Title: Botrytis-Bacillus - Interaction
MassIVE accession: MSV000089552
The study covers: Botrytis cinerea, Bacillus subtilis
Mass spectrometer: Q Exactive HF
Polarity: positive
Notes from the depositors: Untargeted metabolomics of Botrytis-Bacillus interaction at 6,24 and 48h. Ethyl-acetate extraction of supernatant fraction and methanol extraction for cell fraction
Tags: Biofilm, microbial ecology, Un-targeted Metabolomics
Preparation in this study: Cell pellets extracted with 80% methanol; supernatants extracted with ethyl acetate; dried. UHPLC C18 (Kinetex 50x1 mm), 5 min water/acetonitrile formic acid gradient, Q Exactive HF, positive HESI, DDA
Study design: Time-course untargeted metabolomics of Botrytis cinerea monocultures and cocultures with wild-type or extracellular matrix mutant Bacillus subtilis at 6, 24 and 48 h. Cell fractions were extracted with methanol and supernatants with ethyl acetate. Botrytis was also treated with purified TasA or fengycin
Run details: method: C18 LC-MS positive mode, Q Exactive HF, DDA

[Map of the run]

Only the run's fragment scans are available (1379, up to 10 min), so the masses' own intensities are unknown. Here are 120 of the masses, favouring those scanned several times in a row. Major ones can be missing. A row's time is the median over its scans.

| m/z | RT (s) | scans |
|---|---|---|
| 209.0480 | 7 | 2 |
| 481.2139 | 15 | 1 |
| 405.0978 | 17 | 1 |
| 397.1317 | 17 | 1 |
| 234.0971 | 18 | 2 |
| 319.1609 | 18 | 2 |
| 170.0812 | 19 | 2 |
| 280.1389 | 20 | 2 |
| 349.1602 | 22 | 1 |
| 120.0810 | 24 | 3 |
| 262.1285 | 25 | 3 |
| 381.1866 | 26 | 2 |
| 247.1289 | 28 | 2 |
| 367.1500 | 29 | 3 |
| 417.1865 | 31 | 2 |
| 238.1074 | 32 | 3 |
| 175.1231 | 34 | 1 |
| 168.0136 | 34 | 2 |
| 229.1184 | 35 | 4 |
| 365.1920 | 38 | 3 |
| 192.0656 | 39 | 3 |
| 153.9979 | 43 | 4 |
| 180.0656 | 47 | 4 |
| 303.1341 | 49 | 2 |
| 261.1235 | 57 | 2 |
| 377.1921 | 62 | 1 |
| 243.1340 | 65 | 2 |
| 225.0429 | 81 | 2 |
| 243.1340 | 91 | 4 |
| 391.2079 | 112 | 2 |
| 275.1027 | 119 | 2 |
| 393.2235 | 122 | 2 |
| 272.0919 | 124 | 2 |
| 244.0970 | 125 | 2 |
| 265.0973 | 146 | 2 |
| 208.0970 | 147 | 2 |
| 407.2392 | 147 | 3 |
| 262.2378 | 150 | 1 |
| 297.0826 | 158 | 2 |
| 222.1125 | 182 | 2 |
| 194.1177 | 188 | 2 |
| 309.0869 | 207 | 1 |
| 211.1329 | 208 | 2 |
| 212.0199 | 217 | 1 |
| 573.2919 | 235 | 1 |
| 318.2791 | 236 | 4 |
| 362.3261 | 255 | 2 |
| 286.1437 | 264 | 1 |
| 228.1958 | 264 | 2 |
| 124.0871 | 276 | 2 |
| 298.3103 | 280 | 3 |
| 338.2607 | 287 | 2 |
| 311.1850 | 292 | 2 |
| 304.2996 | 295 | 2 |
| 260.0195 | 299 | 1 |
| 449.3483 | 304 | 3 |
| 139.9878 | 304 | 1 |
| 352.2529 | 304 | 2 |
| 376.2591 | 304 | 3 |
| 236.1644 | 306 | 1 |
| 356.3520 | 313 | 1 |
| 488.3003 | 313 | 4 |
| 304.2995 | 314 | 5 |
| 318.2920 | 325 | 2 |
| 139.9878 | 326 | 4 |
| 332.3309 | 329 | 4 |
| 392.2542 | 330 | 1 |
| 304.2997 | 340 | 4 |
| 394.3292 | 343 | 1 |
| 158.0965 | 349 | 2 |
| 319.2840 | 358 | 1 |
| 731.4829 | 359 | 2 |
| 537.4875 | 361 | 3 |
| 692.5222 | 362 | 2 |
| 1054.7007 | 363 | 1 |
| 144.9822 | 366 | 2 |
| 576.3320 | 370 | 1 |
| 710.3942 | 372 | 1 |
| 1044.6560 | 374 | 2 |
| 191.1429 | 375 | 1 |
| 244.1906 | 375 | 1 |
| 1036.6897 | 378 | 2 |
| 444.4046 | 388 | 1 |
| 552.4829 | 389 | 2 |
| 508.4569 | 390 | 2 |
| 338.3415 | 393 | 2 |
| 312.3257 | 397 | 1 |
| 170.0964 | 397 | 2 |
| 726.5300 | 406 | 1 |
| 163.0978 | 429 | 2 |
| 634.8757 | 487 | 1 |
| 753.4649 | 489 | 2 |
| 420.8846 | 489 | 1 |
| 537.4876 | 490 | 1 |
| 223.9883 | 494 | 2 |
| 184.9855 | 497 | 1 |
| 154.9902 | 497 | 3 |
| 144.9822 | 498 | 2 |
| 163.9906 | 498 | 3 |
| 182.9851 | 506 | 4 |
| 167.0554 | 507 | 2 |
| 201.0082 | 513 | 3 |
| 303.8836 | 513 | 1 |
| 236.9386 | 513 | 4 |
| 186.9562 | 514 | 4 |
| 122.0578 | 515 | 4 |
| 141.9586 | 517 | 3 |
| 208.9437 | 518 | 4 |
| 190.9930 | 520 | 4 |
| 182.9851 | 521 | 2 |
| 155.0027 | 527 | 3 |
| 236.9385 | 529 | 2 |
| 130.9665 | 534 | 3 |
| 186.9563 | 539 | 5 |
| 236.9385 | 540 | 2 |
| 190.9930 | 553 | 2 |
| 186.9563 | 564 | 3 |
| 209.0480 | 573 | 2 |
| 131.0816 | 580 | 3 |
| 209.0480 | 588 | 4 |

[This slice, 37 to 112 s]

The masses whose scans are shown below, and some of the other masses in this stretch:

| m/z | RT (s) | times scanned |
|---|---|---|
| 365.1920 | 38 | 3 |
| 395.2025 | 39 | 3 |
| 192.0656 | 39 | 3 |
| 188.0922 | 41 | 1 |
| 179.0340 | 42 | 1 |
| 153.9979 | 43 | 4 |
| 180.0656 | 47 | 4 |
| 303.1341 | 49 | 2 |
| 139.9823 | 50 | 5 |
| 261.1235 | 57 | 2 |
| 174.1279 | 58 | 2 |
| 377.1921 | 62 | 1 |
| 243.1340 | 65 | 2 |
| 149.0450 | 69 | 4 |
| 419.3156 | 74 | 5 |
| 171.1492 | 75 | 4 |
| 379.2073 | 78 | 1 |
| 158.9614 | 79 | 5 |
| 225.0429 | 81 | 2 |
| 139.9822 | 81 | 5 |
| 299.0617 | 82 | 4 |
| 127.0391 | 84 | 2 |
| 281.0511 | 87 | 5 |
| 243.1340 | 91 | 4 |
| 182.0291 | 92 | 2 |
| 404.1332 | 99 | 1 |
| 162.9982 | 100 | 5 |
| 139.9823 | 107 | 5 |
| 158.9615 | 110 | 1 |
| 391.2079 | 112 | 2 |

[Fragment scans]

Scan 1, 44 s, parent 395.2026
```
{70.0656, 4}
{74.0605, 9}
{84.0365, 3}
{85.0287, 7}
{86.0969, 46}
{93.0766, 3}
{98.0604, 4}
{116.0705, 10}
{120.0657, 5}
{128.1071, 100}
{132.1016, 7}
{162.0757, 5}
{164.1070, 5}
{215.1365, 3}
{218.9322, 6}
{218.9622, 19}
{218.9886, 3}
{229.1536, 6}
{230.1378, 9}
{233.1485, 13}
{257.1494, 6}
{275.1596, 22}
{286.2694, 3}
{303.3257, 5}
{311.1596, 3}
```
Ion formula probably C16H31N2O9+. Confidence 0.64.
Peak formulas, by exact mass: 257.1494 C12H21N2O4+; 164.1070 C10H14NO+; 162.0757 C6H12NO4+; 132.1016 C6H14NO2+; 128.1071 C7H14NO+; 120.0657 C4H10NO3+; 116.0705 C5H10NO2+; 98.0604 C5H8NO+; 86.0969 C5H12N+; 85.0287 C4H5O2+; 74.0605 C3H8NO+

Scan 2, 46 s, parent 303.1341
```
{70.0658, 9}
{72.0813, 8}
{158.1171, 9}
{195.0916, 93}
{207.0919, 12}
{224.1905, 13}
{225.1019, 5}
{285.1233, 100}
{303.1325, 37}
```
[M+H]+ of C16H18N2O4; best candidate, uncertain: Aspergillspin B, OCC(O)C(O)CC(O)c1nccc2c1[nH]c1ccccc12. Confidence 0.53.
Peak formulas, by exact mass: 303.1325 precursor; 285.1233 C16H17N2O3+ (loss of H2O); 225.1019 C14H13N2O+ (loss of C2H6O3); 207.0919 C14H11N2+; 195.0916 C13H11N2+; 72.0813 C4H10N+; 70.0658 C4H8N+
Structure candidates for C16H18N2O4 [M+H]+, most likely first: Aspergillspin B, OCC(O)C(O)CC(O)c1nccc2c1[nH]c1ccccc12 (0.53); other (0.47)

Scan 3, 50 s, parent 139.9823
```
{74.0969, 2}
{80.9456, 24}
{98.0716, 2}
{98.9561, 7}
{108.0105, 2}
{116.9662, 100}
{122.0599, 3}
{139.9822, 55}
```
Likely inorganic or metal-containing ion. Confidence 0.80.

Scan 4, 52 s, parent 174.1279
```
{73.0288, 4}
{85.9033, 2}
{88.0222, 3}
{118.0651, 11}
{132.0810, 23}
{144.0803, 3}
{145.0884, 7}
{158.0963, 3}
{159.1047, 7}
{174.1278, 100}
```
[M+H]+ of C12H15N, probably 2,2,4-Trimethyl-1,2-dihydroquinoline, CC1=CC(C)(C)Nc2ccccc21. Confidence 0.85. Likely class: Quinolines and derivatives.
Peak formulas, by exact mass: 174.1278 precursor; 159.1047 C11H13N+•; 158.0963 C11H12N+ (loss of CH4); 145.0884 C10H11N+•; 144.0803 C10H10N+ (loss of C2H6); 132.0810 C9H10N+ (loss of C3H6); 118.0651 C8H8N+ (loss of C4H8)
Structure candidates for C12H15N [M+H]+, most likely first: 2,2,4-Trimethyl-1,2-dihydroquinoline, CC1=CC(C)(C)Nc2ccccc21 (0.85); other (0.15)

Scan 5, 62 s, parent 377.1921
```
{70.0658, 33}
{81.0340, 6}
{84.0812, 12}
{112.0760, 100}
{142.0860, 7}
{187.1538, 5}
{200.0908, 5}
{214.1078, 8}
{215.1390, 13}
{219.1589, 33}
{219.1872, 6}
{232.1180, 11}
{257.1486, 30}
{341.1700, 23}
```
Ion formula probably C16H29N2O8+. This spectrum alone may not be enough to confirm it. Confidence 0.56.
Peak formulas, by exact mass: 232.1180 C10H18NO5+; 219.1589 C11H23O4+; 215.1390 C10H19N2O3+; 214.1078 C10H16NO4+; 142.0860 C7H12NO2+; 112.0760 C6H10NO+; 84.0812 C5H10N+; 81.0340 C5H5O+; 70.0658 C4H8N+
Structure candidates for C16H28N2O8 [M+H]+, most likely first: CC(C)C(NC(=O)C1CCCN1CC1(O)OC(CO)C(O)C1O)C(=O)O (in silico) (0.06); CC(C)C(NC(=O)C1CCCN1CC(=O)C(O)C(O)C(O)CO)C(=O)O (in silico) (0.04); other (0.90)

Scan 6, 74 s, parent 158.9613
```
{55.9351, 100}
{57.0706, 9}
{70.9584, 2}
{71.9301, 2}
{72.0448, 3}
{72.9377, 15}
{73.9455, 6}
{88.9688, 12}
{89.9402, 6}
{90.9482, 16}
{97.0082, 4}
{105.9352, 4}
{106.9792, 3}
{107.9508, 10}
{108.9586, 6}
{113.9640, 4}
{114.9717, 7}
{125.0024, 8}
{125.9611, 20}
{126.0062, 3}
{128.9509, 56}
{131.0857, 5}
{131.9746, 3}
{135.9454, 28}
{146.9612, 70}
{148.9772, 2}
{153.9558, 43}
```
Likely salt cluster ion. Confidence 0.80.

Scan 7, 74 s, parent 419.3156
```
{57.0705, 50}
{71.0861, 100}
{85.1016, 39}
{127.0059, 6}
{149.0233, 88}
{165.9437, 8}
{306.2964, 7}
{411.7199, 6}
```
Ion C26H43O4+, likely [M+H]+ of C26H42O4; structure open. Confidence 0.97. Likely class: Benzene and substituted derivatives.
Peak formulas, by exact mass: 149.0233 C8H5O3+; 85.1016 C6H13+; 71.0861 C5H11+; 57.0705 C4H9+

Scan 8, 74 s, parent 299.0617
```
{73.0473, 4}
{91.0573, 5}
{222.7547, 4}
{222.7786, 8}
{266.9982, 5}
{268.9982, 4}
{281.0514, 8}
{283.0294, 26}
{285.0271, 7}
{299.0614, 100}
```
Likely metal adduct ion. Confidence 0.52.

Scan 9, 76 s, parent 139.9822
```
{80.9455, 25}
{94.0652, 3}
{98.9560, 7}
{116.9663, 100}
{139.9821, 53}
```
Likely inorganic or metal-containing ion. Confidence 0.80.

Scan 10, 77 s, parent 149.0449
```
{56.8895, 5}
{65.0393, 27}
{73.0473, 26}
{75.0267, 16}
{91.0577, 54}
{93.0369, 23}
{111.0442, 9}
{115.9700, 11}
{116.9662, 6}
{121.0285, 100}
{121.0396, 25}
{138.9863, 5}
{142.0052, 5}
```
Small ions: 111.0442 C6H7O2+.

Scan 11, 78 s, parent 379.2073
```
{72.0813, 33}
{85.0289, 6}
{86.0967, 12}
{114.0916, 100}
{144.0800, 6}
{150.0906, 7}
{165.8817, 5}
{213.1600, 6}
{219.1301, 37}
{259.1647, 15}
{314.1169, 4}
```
Ion C16H31N2O8+, likely [M+H]+ of C16H30N2O8; structure open. Confidence 0.89. Likely class: Carboxylic acids and derivatives. A better scan would help confirm this.
Peak formulas, by exact mass: 213.1600 C11H21N2O2+; 114.0916 C6H12NO+; 86.0967 C5H12N+; 85.0289 C4H5O2+; 72.0813 C4H10N+

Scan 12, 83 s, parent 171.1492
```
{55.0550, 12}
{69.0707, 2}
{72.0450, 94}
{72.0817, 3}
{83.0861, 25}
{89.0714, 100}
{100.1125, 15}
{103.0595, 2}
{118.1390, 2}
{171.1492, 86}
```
Ion C9H19N2O+, likely [M+H]+ of C9H18N2O; structure open. Confidence 0.89.
Peak formulas, by exact mass: 171.1492 precursor; 100.1125 C6H14N+ (loss of C3H5NO); 89.0714 C3H9N2O+ (loss of C6H10); 83.0861 C6H11+ (loss of C3H8N2O); 72.0450 C3H6NO+ (loss of C6H13N); 55.0550 C4H7+
Structure candidates for C9H18N2O [M+H]+, most likely first: 3-Cyclohexyl-1,1-dimethylurea, CN(C)C(=O)NC1CCCCC1 (0.28); other (0.72)

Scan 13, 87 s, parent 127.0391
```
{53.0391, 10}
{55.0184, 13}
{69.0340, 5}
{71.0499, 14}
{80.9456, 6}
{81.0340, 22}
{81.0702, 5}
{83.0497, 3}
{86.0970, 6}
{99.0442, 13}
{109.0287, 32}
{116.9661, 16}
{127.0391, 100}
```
Neutral losses: H2O to 109.0287, CO to 99.0442, CH2O2 to 81.0340, C2H2O3 to 53.0391. Small ions: 109.0287 C6H5O2+, 99.0442 C5H7O2+, 83.0497 C5H7O+, 81.0340 C5H5O+, 71.0499 C4H7O+, 69.0340 C4H5O+, 55.0184 C3H3O+, 53.0391 C4H5+.

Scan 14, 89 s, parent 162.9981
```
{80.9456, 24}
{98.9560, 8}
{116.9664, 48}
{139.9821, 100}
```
Likely inorganic or metal-containing ion. Confidence 0.80.

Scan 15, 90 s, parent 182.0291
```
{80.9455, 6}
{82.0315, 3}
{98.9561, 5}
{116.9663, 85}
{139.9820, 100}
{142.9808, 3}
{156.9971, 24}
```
Likely inorganic or metal-containing ion. Confidence 0.80.

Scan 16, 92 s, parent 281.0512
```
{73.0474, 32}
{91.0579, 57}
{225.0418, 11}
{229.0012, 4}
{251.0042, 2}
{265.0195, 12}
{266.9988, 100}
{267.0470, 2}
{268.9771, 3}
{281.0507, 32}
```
Likely siloxane background ion. Confidence 0.95.

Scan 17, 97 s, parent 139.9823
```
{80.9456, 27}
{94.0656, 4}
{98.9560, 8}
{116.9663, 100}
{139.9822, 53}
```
Likely inorganic or metal-containing ion. Confidence 0.80.

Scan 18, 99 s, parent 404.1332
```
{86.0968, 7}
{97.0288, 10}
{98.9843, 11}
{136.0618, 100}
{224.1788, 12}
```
Ion formula probably C14H23N5O7P+. Confidence 0.53.
Peak formulas, by exact mass: 136.0618 C5H6N5+; 98.9843 H4O4P+; 97.0288 C5H5O2+; 86.0968 C5H12N+

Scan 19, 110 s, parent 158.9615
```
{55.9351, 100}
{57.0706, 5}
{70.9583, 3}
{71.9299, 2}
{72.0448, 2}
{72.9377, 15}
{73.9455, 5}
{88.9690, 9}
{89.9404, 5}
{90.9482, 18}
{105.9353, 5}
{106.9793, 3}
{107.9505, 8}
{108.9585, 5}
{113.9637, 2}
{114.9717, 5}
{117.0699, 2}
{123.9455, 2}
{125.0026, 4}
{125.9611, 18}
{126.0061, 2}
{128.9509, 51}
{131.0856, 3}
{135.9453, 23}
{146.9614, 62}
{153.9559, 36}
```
Likely salt cluster ion. Confidence 0.80.

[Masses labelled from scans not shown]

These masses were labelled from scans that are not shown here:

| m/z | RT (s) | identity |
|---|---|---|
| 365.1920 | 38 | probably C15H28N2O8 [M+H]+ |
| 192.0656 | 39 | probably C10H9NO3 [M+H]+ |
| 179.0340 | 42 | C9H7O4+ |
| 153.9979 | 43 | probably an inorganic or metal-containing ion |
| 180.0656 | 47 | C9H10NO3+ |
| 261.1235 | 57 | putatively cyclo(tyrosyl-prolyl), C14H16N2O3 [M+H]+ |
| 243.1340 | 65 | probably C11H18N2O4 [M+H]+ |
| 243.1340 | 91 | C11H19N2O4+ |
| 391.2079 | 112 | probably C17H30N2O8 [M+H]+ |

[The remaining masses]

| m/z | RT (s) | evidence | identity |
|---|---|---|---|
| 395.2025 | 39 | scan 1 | tentatively C16H31N2O9+ |
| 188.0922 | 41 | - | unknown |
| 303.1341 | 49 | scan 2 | tentatively Aspergillspin B, C16H18N2O4 [M+H]+ |
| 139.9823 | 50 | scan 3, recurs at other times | probably an inorganic or metal-containing ion (perhaps background, or a peak's tail) |
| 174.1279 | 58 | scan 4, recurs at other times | likely 2,2,4-Trimethyl-1,2-dihydroquinoline, C12H15N [M+H]+, usually a lab contaminant (perhaps background, or a peak's tail) |
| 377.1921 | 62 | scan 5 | tentatively C16H29N2O8+ |
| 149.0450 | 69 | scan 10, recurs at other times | unknown (perhaps background, or a peak's tail) |
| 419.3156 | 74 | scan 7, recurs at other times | probably C26H42O4 [M+H]+ (perhaps background, or a peak's tail) |
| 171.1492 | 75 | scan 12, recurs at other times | probably C9H18N2O [M+H]+ (perhaps background, or a peak's tail) |
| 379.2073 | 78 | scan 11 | probably C16H30N2O8 [M+H]+ |
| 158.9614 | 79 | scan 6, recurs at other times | probably a salt cluster ion (perhaps background, or a peak's tail) |
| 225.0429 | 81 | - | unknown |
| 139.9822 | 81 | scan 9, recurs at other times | probably an inorganic or metal-containing ion (perhaps background, or a peak's tail) |
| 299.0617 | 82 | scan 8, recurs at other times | probably a metal adduct ion (perhaps background, or a peak's tail) |
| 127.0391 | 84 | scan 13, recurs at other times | unknown (perhaps background, or a peak's tail) |
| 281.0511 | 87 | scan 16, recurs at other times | probably a siloxane background ion (perhaps background, or a peak's tail) |
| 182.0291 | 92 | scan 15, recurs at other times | probably an inorganic or metal-containing ion (perhaps background, or a peak's tail) |
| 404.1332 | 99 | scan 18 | tentatively C14H23N5O7P+ |
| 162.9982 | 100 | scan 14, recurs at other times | probably an inorganic or metal-containing ion (perhaps background, or a peak's tail) |
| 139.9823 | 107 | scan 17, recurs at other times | probably an inorganic or metal-containing ion (perhaps background, or a peak's tail) |
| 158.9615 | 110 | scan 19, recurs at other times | probably a salt cluster ion (perhaps background, or a peak's tail) |